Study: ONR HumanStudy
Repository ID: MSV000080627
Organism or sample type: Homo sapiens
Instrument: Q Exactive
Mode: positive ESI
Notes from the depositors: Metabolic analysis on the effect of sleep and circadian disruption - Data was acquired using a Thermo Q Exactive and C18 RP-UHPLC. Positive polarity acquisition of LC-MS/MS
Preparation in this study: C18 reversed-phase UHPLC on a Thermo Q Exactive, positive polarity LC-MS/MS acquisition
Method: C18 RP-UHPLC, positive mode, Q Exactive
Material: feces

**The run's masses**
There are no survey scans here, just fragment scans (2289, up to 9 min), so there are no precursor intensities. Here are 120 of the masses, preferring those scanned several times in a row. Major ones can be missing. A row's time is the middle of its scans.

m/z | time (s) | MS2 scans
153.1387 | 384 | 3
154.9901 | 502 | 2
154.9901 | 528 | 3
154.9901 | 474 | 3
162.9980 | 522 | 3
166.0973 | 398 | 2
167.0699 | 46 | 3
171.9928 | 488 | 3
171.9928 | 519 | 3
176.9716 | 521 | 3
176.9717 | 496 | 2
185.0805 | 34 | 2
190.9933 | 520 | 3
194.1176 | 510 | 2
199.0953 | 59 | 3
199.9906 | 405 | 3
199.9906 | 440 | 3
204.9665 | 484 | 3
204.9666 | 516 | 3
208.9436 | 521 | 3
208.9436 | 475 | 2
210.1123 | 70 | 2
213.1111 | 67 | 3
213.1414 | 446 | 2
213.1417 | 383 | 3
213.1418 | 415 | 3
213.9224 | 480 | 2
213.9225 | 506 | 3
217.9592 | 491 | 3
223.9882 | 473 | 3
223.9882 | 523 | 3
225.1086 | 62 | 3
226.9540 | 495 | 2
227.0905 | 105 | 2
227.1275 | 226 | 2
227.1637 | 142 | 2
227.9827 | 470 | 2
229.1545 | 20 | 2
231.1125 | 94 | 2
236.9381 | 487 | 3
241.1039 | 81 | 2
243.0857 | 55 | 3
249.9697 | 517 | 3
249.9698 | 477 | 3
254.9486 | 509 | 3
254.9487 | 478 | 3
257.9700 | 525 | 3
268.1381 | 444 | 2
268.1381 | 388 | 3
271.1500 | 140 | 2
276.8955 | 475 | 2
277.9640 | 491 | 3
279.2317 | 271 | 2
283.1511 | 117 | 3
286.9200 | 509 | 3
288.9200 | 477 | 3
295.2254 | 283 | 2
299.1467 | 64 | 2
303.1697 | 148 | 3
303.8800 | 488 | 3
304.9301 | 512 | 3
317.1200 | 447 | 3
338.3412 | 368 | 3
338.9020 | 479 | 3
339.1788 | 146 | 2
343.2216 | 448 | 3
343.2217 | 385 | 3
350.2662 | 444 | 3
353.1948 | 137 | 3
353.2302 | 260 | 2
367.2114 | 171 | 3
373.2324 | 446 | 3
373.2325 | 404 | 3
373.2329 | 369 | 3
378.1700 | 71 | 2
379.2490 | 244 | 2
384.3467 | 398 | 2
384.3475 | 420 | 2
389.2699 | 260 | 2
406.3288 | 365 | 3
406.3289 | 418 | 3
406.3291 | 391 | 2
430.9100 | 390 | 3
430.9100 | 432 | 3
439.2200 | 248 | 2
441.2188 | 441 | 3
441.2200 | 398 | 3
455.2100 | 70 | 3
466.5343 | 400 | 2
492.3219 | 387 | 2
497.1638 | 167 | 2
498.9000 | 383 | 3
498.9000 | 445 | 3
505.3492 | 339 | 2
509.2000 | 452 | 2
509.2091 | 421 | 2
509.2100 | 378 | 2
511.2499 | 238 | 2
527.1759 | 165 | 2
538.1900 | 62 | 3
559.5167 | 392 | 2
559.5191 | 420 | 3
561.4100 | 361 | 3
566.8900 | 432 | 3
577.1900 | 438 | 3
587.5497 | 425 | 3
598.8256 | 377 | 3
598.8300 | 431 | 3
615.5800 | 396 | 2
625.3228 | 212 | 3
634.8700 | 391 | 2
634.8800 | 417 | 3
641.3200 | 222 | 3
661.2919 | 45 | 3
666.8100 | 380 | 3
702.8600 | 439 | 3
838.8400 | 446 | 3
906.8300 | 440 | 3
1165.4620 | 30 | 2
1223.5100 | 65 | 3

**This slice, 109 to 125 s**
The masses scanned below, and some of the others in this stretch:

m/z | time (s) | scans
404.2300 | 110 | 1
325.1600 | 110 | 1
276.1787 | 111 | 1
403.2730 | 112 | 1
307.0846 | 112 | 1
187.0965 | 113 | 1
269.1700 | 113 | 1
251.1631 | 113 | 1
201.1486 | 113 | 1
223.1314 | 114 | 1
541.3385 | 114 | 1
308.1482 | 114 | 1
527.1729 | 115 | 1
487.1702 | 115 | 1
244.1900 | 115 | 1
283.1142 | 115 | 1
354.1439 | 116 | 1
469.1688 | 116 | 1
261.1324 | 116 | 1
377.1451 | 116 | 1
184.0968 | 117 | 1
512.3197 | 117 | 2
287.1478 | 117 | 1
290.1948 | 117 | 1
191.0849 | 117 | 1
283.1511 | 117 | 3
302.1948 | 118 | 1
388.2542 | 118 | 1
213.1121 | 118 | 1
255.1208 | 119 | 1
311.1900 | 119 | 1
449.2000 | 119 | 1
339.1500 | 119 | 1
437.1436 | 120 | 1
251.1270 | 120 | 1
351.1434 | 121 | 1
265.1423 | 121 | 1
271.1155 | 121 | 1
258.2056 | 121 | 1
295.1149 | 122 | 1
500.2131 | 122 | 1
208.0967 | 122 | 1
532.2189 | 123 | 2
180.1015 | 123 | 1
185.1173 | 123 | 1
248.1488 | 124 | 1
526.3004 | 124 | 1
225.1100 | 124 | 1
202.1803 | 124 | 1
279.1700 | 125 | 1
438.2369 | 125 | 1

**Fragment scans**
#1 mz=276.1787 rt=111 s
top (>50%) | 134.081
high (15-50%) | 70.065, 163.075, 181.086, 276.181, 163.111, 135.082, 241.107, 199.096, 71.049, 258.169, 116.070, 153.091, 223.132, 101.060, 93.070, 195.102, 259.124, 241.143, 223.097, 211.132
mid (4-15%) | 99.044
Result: Tentative composition C13H26NO5+. This scan alone may not settle the call.
Peaks: 71.049 C4H7O+; 93.070 C7H9+; 99.044 C5H7O2+; 101.060 C5H9O2+; 163.075 C10H11O2+; 163.111 C11H15O+; 181.086 C10H13O3+; 195.102 C11H15O3+; 199.096 C10H15O4+; 211.132 C12H19O3+; 223.132 C13H19O3+ loss of 2 H2O + NH3; 241.143 C13H21O4+ loss of H2O + NH3; 258.169 C13H24NO4+ loss of H2O; 276.181 C13H26NO5+ precursor

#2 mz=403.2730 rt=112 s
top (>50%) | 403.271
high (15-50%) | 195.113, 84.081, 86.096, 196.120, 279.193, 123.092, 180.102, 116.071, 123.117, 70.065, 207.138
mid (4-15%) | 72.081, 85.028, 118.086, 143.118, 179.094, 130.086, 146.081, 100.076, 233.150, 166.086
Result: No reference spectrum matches. Formula: undetermined. Fragments with one fitting formula: 146.081 C6H12NO3+, 123.117 C9H15+, 118.086 C5H12NO2+, 116.071 C5H10NO2+, 86.096 C5H12N+, 85.028 C4H5O2+, 84.081 C5H10N+, 72.081 C4H10N+, 70.065 C4H8N+. Commonly read as 86.096 (leucine or isoleucine immonium), 84.081 (lysine or pipecolate immonium), 70.065 (proline immonium), though other structures fit.

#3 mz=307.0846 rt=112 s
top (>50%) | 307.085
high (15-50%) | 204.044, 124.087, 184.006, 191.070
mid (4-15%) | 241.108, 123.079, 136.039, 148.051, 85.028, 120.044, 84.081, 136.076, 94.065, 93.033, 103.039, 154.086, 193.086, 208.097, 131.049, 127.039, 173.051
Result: Tentatively Cc1cc(C)nc(NS(=O)(=O)c2ccc(NC=O)cc2)n1 (C13H14N4O3S, [M+H]+). Class: Benzene and substituted derivatives.
Peaks: 84.081 C5H10N+; 85.028 C4H5O2+; 93.033 C6H5O+; 94.065 C6H8N+; 103.039 C4H7O3+; 120.044 C7H6NO+; 124.087 C6H10N3+; 127.039 C6H7O3+; 131.049 C9H7O+; 136.039 C7H6NO2+; 136.076 C8H10NO+; 148.051 C7H6N3O+; 154.086 C8H12NO2+; 184.006 C7H6NO3S+; 191.070 C11H11O3+; 193.086 C11H13O3+; 204.044 C6H10N3O3S+; 208.097 C11H14NO3+ loss of C2HN3S; 241.108 C13H13N4O+ loss of H2O2S; 307.085 C13H15N4O3S+ precursor
Ranked candidates for C13H14N4O3S [M+H]+: Cc1cc(C)nc(NS(=O)(=O)c2ccc(NC=O)cc2)n1: 0.69; none of these: 0.31

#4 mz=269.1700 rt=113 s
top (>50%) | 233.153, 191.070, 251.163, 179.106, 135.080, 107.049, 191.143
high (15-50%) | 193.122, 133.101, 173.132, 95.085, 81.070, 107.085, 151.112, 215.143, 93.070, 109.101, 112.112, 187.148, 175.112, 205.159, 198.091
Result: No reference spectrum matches. Formula: undetermined. Fragments with one fitting formula: 133.101 C10H13+, 112.112 C7H14N+, 109.101 C8H13+, 107.085 C8H11+, 95.085 C7H11+, 93.070 C7H9+, 81.070 C6H9+.

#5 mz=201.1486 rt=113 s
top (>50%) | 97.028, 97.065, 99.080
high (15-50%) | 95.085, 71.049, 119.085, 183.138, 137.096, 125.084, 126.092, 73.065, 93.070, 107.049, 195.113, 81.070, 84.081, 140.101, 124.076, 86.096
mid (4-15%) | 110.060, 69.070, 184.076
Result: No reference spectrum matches. Formula: undetermined. Mass differences fit H2O to 183.138. Fragments with one fitting formula: 95.085 C7H11+, 81.070 C6H9+, 69.070 C5H9+.

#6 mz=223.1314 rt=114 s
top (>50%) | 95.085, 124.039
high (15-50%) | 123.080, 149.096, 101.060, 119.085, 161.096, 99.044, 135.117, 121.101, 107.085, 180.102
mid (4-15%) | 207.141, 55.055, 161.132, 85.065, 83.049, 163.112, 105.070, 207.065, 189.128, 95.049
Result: Composition C13H19O3+; not identified further. This scan alone may not settle the call.
Peaks: 55.055 C4H7+; 83.049 C5H7O+; 85.065 C5H9O+; 95.049 C6H7O+; 95.085 C7H11+; 99.044 C5H7O2+; 101.060 C5H9O2+; 105.070 C8H9+; 107.085 C8H11+; 119.085 C9H11+; 121.101 C9H13+; 135.117 C10H15+ loss of C3H4O3; 149.096 C10H13O+ loss of C3H6O2; 161.096 C11H13O+ loss of C2H6O2; 161.132 C12H17+ loss of CH2O3; 163.112 C11H15O+ loss of C2H4O2
Ranked candidates for C13H18O3 [M+H]+: COC(=O)C12CCCCC1=CC(=O)CC2C: 0.06; C=C1CCCC2(C)CCC(=O)C12C(=O)OC: 0.04; none of these: 0.90

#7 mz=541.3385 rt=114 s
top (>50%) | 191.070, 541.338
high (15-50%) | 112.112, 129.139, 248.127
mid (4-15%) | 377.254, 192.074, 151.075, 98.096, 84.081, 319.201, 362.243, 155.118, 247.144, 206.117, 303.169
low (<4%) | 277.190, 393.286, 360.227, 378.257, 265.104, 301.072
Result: C30H45N4O5+; most likely C30H44N4O5 as [M+H]+. No structure assigned.
Peaks: 84.081 C5H10N+; 98.096 C6H12N+; 112.112 C7H14N+; 129.139 C7H17N2+; 151.075 C9H11O2+; 155.118 C8H15N2O+; 191.070 C11H11O3+; 206.117 C12H16NO2+; 247.144 C14H19N2O2+; 248.127 C14H18NO3+; 303.169 C17H23N2O3+; 319.201 C18H27N2O3+; 362.243 C20H32N3O3+; 377.254 C20H33N4O3+; 541.338 C30H45N4O5+ precursor

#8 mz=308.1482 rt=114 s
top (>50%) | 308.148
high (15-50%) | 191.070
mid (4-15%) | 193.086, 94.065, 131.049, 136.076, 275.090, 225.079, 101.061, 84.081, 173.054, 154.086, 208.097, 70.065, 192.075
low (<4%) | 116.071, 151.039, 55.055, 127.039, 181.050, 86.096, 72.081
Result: Tentative composition C16H22NO5+.
Peaks: 55.055 C4H7+; 70.065 C4H8N+; 72.081 C4H10N+; 84.081 C5H10N+; 86.096 C5H12N+; 94.065 C6H8N+; 101.061 C5H9O2+; 116.071 C5H10NO2+; 127.039 C6H7O3+; 131.049 C9H7O+; 136.076 C8H10NO+; 151.039 C8H7O3+; 154.086 C8H12NO2+; 181.050 C9H9O4+; 191.070 C11H11O3+; 193.086 C11H13O3+; 208.097 C11H14NO3+; 225.079 C14H11NO2+•; 308.148 C16H22NO5+ precursor

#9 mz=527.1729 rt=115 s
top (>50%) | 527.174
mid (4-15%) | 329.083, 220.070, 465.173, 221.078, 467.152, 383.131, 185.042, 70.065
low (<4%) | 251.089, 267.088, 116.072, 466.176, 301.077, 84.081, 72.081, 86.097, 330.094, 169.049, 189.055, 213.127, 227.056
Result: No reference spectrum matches. Formula: undetermined. Mass differences fit C2H4O2 to 467.152. Fragments with one fitting formula: 86.097 C5H12N+, 84.081 C5H10N+, 72.081 C4H10N+, 70.065 C4H8N+. Commonly read as 86.097 (leucine or isoleucine immonium), 84.081 (lysine or pipecolate immonium), 70.065 (proline immonium), though other structures fit.

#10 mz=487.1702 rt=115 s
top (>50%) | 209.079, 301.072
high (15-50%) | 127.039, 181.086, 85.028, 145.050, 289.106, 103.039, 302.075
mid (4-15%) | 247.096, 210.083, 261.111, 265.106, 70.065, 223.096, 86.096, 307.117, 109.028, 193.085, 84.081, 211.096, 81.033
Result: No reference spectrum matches. Formula: undetermined. Fragments with one fitting formula: 103.039 C4H7O3+, 86.096 C5H12N+, 85.028 C4H5O2+, 84.081 C5H10N+, 70.065 C4H8N+.

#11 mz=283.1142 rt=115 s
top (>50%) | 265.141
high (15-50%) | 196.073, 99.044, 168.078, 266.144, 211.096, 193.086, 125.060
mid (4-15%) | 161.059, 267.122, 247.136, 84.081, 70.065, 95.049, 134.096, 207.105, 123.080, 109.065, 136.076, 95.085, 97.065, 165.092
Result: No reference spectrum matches. Formula: undetermined. Fragments with one fitting formula: 95.085 C7H11+, 70.065 C4H8N+.

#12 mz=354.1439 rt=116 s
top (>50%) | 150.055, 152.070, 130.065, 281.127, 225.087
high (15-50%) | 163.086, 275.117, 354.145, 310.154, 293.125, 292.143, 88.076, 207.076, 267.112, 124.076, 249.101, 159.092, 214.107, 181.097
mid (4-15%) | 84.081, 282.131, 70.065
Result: C19H20N3O4+; most likely C19H19N3O4 as [M+H]+. No structure assigned.
Peaks: 70.065 C4H8N+; 84.081 C5H10N+; 88.076 C4H10NO+; 124.076 C7H10NO+; 130.065 C9H8N+; 150.055 C8H8NO2+; 152.070 C8H10NO2+; 159.092 C10H11N2+; 163.086 C9H11N2O+; 181.097 C9H13N2O2+; 207.076 C10H11N2O3+; 225.087 C10H13N2O4+; 249.101 C16H13N2O+; 267.112 C16H15N2O2+ loss of C3H5NO2; 275.117 C18H15N2O+ loss of CH5NO3; 281.127 C17H17N2O2+ loss of C2H3NO2; 292.143 C18H18N3O+ loss of CH2O3; 310.154 C18H20N3O2+ loss of CO2; 354.145 C19H20N3O4+ precursor
Ranked candidates for C19H19N3O4 [M+H]+: Cc1ncc(CO)c(C2NC(C(=O)O)Cc3c2[nH]c2ccccc32)c1O: 0.46; Cc1ncc(CO)c(C=NC(Cc2c[nH]c3ccccc23)C(=O)O)c1O: 0.09; O=C(O)C1=CC(=CC=NC(Cc2c[nH]c3ccccc23)C(=O)O)CCN1: 0.03; none of these: 0.42

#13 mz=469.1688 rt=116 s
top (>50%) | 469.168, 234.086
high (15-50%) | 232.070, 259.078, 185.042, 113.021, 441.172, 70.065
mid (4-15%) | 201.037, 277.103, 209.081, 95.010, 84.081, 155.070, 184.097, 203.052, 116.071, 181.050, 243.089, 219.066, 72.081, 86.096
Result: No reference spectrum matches. Formula: undetermined. Mass differences fit CO to 441.172. Fragments with one fitting formula: 116.071 C5H10NO2+, 86.096 C5H12N+, 84.081 C5H10N+, 72.081 C4H10N+, 70.065 C4H8N+. Commonly read as 70.065 (proline immonium), though other structures fit.

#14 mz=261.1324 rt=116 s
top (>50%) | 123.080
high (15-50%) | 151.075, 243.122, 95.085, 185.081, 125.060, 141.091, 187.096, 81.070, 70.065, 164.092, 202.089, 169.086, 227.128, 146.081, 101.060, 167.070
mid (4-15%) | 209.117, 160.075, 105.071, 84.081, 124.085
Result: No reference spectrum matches. Formula: undetermined. Mass differences fit H2O to 243.122, C6H12O6 to 81.070. Fragments with one fitting formula: 95.085 C7H11+, 84.081 C5H10N+, 81.070 C6H9+, 70.065 C4H8N+. Commonly read as 70.065 (proline immonium), though other structures fit.

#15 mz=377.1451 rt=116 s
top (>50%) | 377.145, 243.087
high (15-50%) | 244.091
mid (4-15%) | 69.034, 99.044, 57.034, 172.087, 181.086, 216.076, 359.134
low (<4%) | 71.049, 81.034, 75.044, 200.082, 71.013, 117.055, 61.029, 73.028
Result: [M+H]+, C17H20N4O6, Cc1cc2nc3c(O)nc(=O)nc-3n(CC(O)C(O)C(O)CO)c2cc1C, Riboflavin [level 2]. Class: Organoheterocyclic compounds > Pteridines and derivatives.
Peaks: 57.034 C3H5O+; 61.029 C2H5O2+; 69.034 C4H5O+; 71.013 C3H3O2+; 71.049 C4H7O+; 73.028 C3H5O2+; 75.044 C3H7O2+; 81.034 C5H5O+; 99.044 C5H7O2+; 117.055 C5H9O3+; 172.087 C10H10N3+; 200.082 C11H10N3O+; 216.076 C11H10N3O2+; 359.134 C17H19N4O5+ loss of H2O; 377.145 C17H21N4O6+ precursor

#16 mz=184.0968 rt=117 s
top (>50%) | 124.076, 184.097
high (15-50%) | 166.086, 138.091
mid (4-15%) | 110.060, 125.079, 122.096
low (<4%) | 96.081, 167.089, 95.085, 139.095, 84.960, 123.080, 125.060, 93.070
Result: Composition C9H14NO3+; not identified further.
Peaks: 110.060 C6H8NO+ loss of C3H6O2; 122.096 C8H12N+ loss of CH2O3; 124.076 C7H10NO+ loss of C2H4O2; 138.091 C8H12NO+ loss of CH2O2; 166.086 C9H12NO2+ loss of H2O; 184.097 C9H14NO3+ precursor

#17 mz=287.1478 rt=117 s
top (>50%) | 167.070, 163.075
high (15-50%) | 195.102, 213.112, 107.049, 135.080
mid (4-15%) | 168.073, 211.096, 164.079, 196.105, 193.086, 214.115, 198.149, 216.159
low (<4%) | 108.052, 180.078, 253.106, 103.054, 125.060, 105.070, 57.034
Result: C14H23O6+; most likely C14H22O6 as [M+H]+. No structure assigned.
Peaks: 107.049 C7H7O+; 135.080 C9H11O+; 167.070 C9H11O3+; 193.086 C11H13O3+; 195.102 C11H15O3+ loss of C3H8O3; 211.096 C11H15O4+ loss of C3H8O2; 213.112 C11H17O4+ loss of C3H6O2
Ranked candidates for C14H22O6 [M+H]+: COc1cc(CCCO)cc(OC)c1OC(CO)CO: 0.14; none of these: 0.86

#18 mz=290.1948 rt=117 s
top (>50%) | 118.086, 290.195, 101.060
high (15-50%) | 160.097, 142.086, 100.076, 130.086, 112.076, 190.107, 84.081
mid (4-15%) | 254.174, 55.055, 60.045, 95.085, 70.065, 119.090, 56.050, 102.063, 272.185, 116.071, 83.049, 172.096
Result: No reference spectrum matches. Candidate ion formulas, none certain: C14H28NO5+ 0.85. If right, neutral C14H27NO5, [M+H]+. Assuming C14H28NO5+: assigned ions: 272.185 C14H26NO4+, 254.174 C14H24NO3+, 190.107 C8H16NO4+, 172.096 C8H14NO3+, 160.097 C7H14NO3+, 142.086 C7H12NO2+, 130.086 C6H12NO2+, 118.086 C5H12NO2+, 116.071 C5H10NO2+, 112.076 C6H10NO+, 101.060 C5H9O2+, 100.076 C5H10NO+, 95.085 C7H11+, 84.081 C5H10N+, 83.049 C5H7O+, 70.065 C4H8N+, 60.045 C2H6NO+, 56.050 C3H6N+, 55.055 C4H7+. Mass differences fit 2 H2O to 254.174.

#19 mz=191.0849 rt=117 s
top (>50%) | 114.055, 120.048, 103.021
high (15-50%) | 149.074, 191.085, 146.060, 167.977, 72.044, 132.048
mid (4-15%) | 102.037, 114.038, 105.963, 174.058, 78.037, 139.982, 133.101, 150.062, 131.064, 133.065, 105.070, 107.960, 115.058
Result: C7H15N2O2S+; most likely C7H14N2O2S as [M+H]+. No structure assigned. Class: Carboxylic acids and derivatives.
Peaks: 72.044 C3H6NO+; 78.037 C2H8NS+; 102.037 C4H8NS+ loss of C3H7NO2; 103.021 C4H7OS+ loss of C3H8N2O; 114.038 C5H8NS+ loss of C2H7NO2; 114.055 C5H8NO2+ loss of C2H7NS; 120.048 C4H10NOS+ loss of C3H5NO; 131.064 C5H11N2S+ loss of C2H4O2; 132.048 C5H10NOS+ loss of C2H5NO; 149.074 C5H13N2OS+ loss of C2H2O; 174.058 C7H12NO2S+ loss of NH3; 191.085 C7H15N2O2S+ precursor
Ranked candidates for C7H14N2O2S [M+H]+: S-[2-(3-aminopropanoylamino)ethyl] ethanethioate, CC(=O)SCCNC(=O)CCN: 0.38; CC(=O)NCCC(=O)SCCN (in silico): 0.04; none of these: 0.58

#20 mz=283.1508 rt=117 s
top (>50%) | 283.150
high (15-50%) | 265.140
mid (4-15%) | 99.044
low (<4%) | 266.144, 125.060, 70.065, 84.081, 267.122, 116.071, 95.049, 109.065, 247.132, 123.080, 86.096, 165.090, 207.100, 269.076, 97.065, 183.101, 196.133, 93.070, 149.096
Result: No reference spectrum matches. Formula: undetermined. Mass differences fit H2O to 265.140. Fragments with one fitting formula: 116.071 C5H10NO2+, 93.070 C7H9+, 86.096 C5H12N+, 84.081 C5H10N+, 70.065 C4H8N+.

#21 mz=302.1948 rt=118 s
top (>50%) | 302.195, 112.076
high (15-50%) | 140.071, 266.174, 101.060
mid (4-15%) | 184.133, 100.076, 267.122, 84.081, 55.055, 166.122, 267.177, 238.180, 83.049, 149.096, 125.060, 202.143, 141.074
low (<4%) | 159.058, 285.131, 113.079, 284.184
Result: C15H28NO5+; most likely C15H27NO5 as [M+H]+. No structure assigned.
Peaks: 55.055 C4H7+; 83.049 C5H7O+; 84.081 C5H10N+; 100.076 C5H10NO+; 101.060 C5H9O2+; 112.076 C6H10NO+; 125.060 C7H9O2+; 140.071 C7H10NO2+; 149.096 C10H13O+; 166.122 C10H16NO+; 184.133 C10H18NO2+; 202.143 C10H20NO3+; 238.180 C14H24NO2+ loss of CH2O2 + H2O; 266.174 C15H24NO3+ loss of 2 H2O; 284.184 C15H26NO4+ loss of H2O; 302.195 C15H28NO5+ precursor

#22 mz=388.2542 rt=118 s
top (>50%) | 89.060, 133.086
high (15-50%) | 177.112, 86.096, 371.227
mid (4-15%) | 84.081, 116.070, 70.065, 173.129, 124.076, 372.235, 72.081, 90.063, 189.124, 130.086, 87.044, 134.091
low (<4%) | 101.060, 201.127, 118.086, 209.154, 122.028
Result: [M+NH4]+ of C16H34O9, probably Octaethylene glycol, OCCOCCOCCOCCOCCOCCOCCOCCO. Class: Organooxygen compounds.
Peaks: 87.044 C4H7O2+; 89.060 C4H9O2+; 133.086 C6H13O3+; 177.112 C8H17O4+; 371.227 C16H35O9+ loss of NH3
Ranked candidates for C16H34O9 [M+NH4]+: Octaethylene glycol, OCCOCCOCCOCCOCCOCCOCCOCCO: 0.86; none of these: 0.14

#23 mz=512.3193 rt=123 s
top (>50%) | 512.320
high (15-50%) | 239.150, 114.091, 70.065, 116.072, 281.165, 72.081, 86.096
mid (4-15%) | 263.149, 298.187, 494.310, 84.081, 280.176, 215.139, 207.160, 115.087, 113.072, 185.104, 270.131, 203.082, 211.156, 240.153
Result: C23H42N7O6+; most likely C23H41N7O6 as [M+H]+. No structure assigned. Class: Carboxylic acids and derivatives.
Peaks: 70.065 C4H8N+; 72.081 C4H10N+; 84.081 C5H10N+; 86.096 C5H12N+; 114.091 C6H12NO+; 115.087 C5H11N2O+; 185.104 C7H13N4O2+; 203.082 C11H11N2O2+; 207.160 C11H19N4+; 211.156 C10H19N4O+; 215.139 C10H19N2O3+; 270.131 C9H16N7O3+; 281.165 C18H21N2O+; 298.187 C13H24N5O3+; 494.310 C23H40N7O5+ loss of H2O; 512.320 C23H42N7O6+ precursor

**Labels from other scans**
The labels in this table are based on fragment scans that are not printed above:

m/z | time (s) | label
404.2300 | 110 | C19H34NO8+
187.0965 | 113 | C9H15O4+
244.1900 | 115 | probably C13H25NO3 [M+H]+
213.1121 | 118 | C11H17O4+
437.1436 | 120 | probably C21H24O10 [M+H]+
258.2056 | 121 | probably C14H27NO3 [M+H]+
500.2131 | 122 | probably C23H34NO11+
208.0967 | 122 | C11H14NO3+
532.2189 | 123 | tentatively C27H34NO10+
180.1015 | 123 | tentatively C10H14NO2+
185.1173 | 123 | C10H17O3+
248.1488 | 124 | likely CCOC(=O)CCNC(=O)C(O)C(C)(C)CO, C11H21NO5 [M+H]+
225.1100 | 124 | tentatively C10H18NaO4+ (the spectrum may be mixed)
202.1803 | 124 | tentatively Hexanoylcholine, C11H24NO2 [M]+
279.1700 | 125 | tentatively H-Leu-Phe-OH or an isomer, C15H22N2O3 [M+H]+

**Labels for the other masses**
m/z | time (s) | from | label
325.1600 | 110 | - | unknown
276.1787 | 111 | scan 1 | tentatively C13H26NO5+
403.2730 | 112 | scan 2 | unknown
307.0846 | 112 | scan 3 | tentatively Cc1cc(C)nc(NS(=O)(=O)c2ccc(NC=O)cc2)n1, C13H14N4O3S [M+H]+
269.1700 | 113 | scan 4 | unknown
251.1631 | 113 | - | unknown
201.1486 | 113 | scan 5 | unknown
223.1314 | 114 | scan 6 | probably C13H19O3+
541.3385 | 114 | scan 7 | probably C30H44N4O5 [M+H]+
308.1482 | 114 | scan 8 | tentatively C16H22NO5+
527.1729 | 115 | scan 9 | unknown
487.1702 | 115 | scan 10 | unknown
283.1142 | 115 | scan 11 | unknown
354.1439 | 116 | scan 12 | probably C19H19N3O4 [M+H]+
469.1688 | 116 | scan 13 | unknown
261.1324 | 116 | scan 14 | unknown
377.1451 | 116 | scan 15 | putatively Riboflavin, C17H20N4O6 [M+H]+
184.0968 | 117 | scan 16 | C9H14NO3+
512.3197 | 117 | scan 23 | probably C23H41N7O6 [M+H]+
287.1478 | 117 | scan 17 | probably C14H22O6 [M+H]+
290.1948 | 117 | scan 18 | unknown
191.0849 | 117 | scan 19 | probably C7H14N2O2S [M+H]+
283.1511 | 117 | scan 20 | unknown
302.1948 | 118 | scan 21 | probably C15H27NO5 [M+H]+
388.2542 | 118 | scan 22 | likely Octaethylene glycol, C16H34O9 [M+NH4]+, usually a lab contaminant
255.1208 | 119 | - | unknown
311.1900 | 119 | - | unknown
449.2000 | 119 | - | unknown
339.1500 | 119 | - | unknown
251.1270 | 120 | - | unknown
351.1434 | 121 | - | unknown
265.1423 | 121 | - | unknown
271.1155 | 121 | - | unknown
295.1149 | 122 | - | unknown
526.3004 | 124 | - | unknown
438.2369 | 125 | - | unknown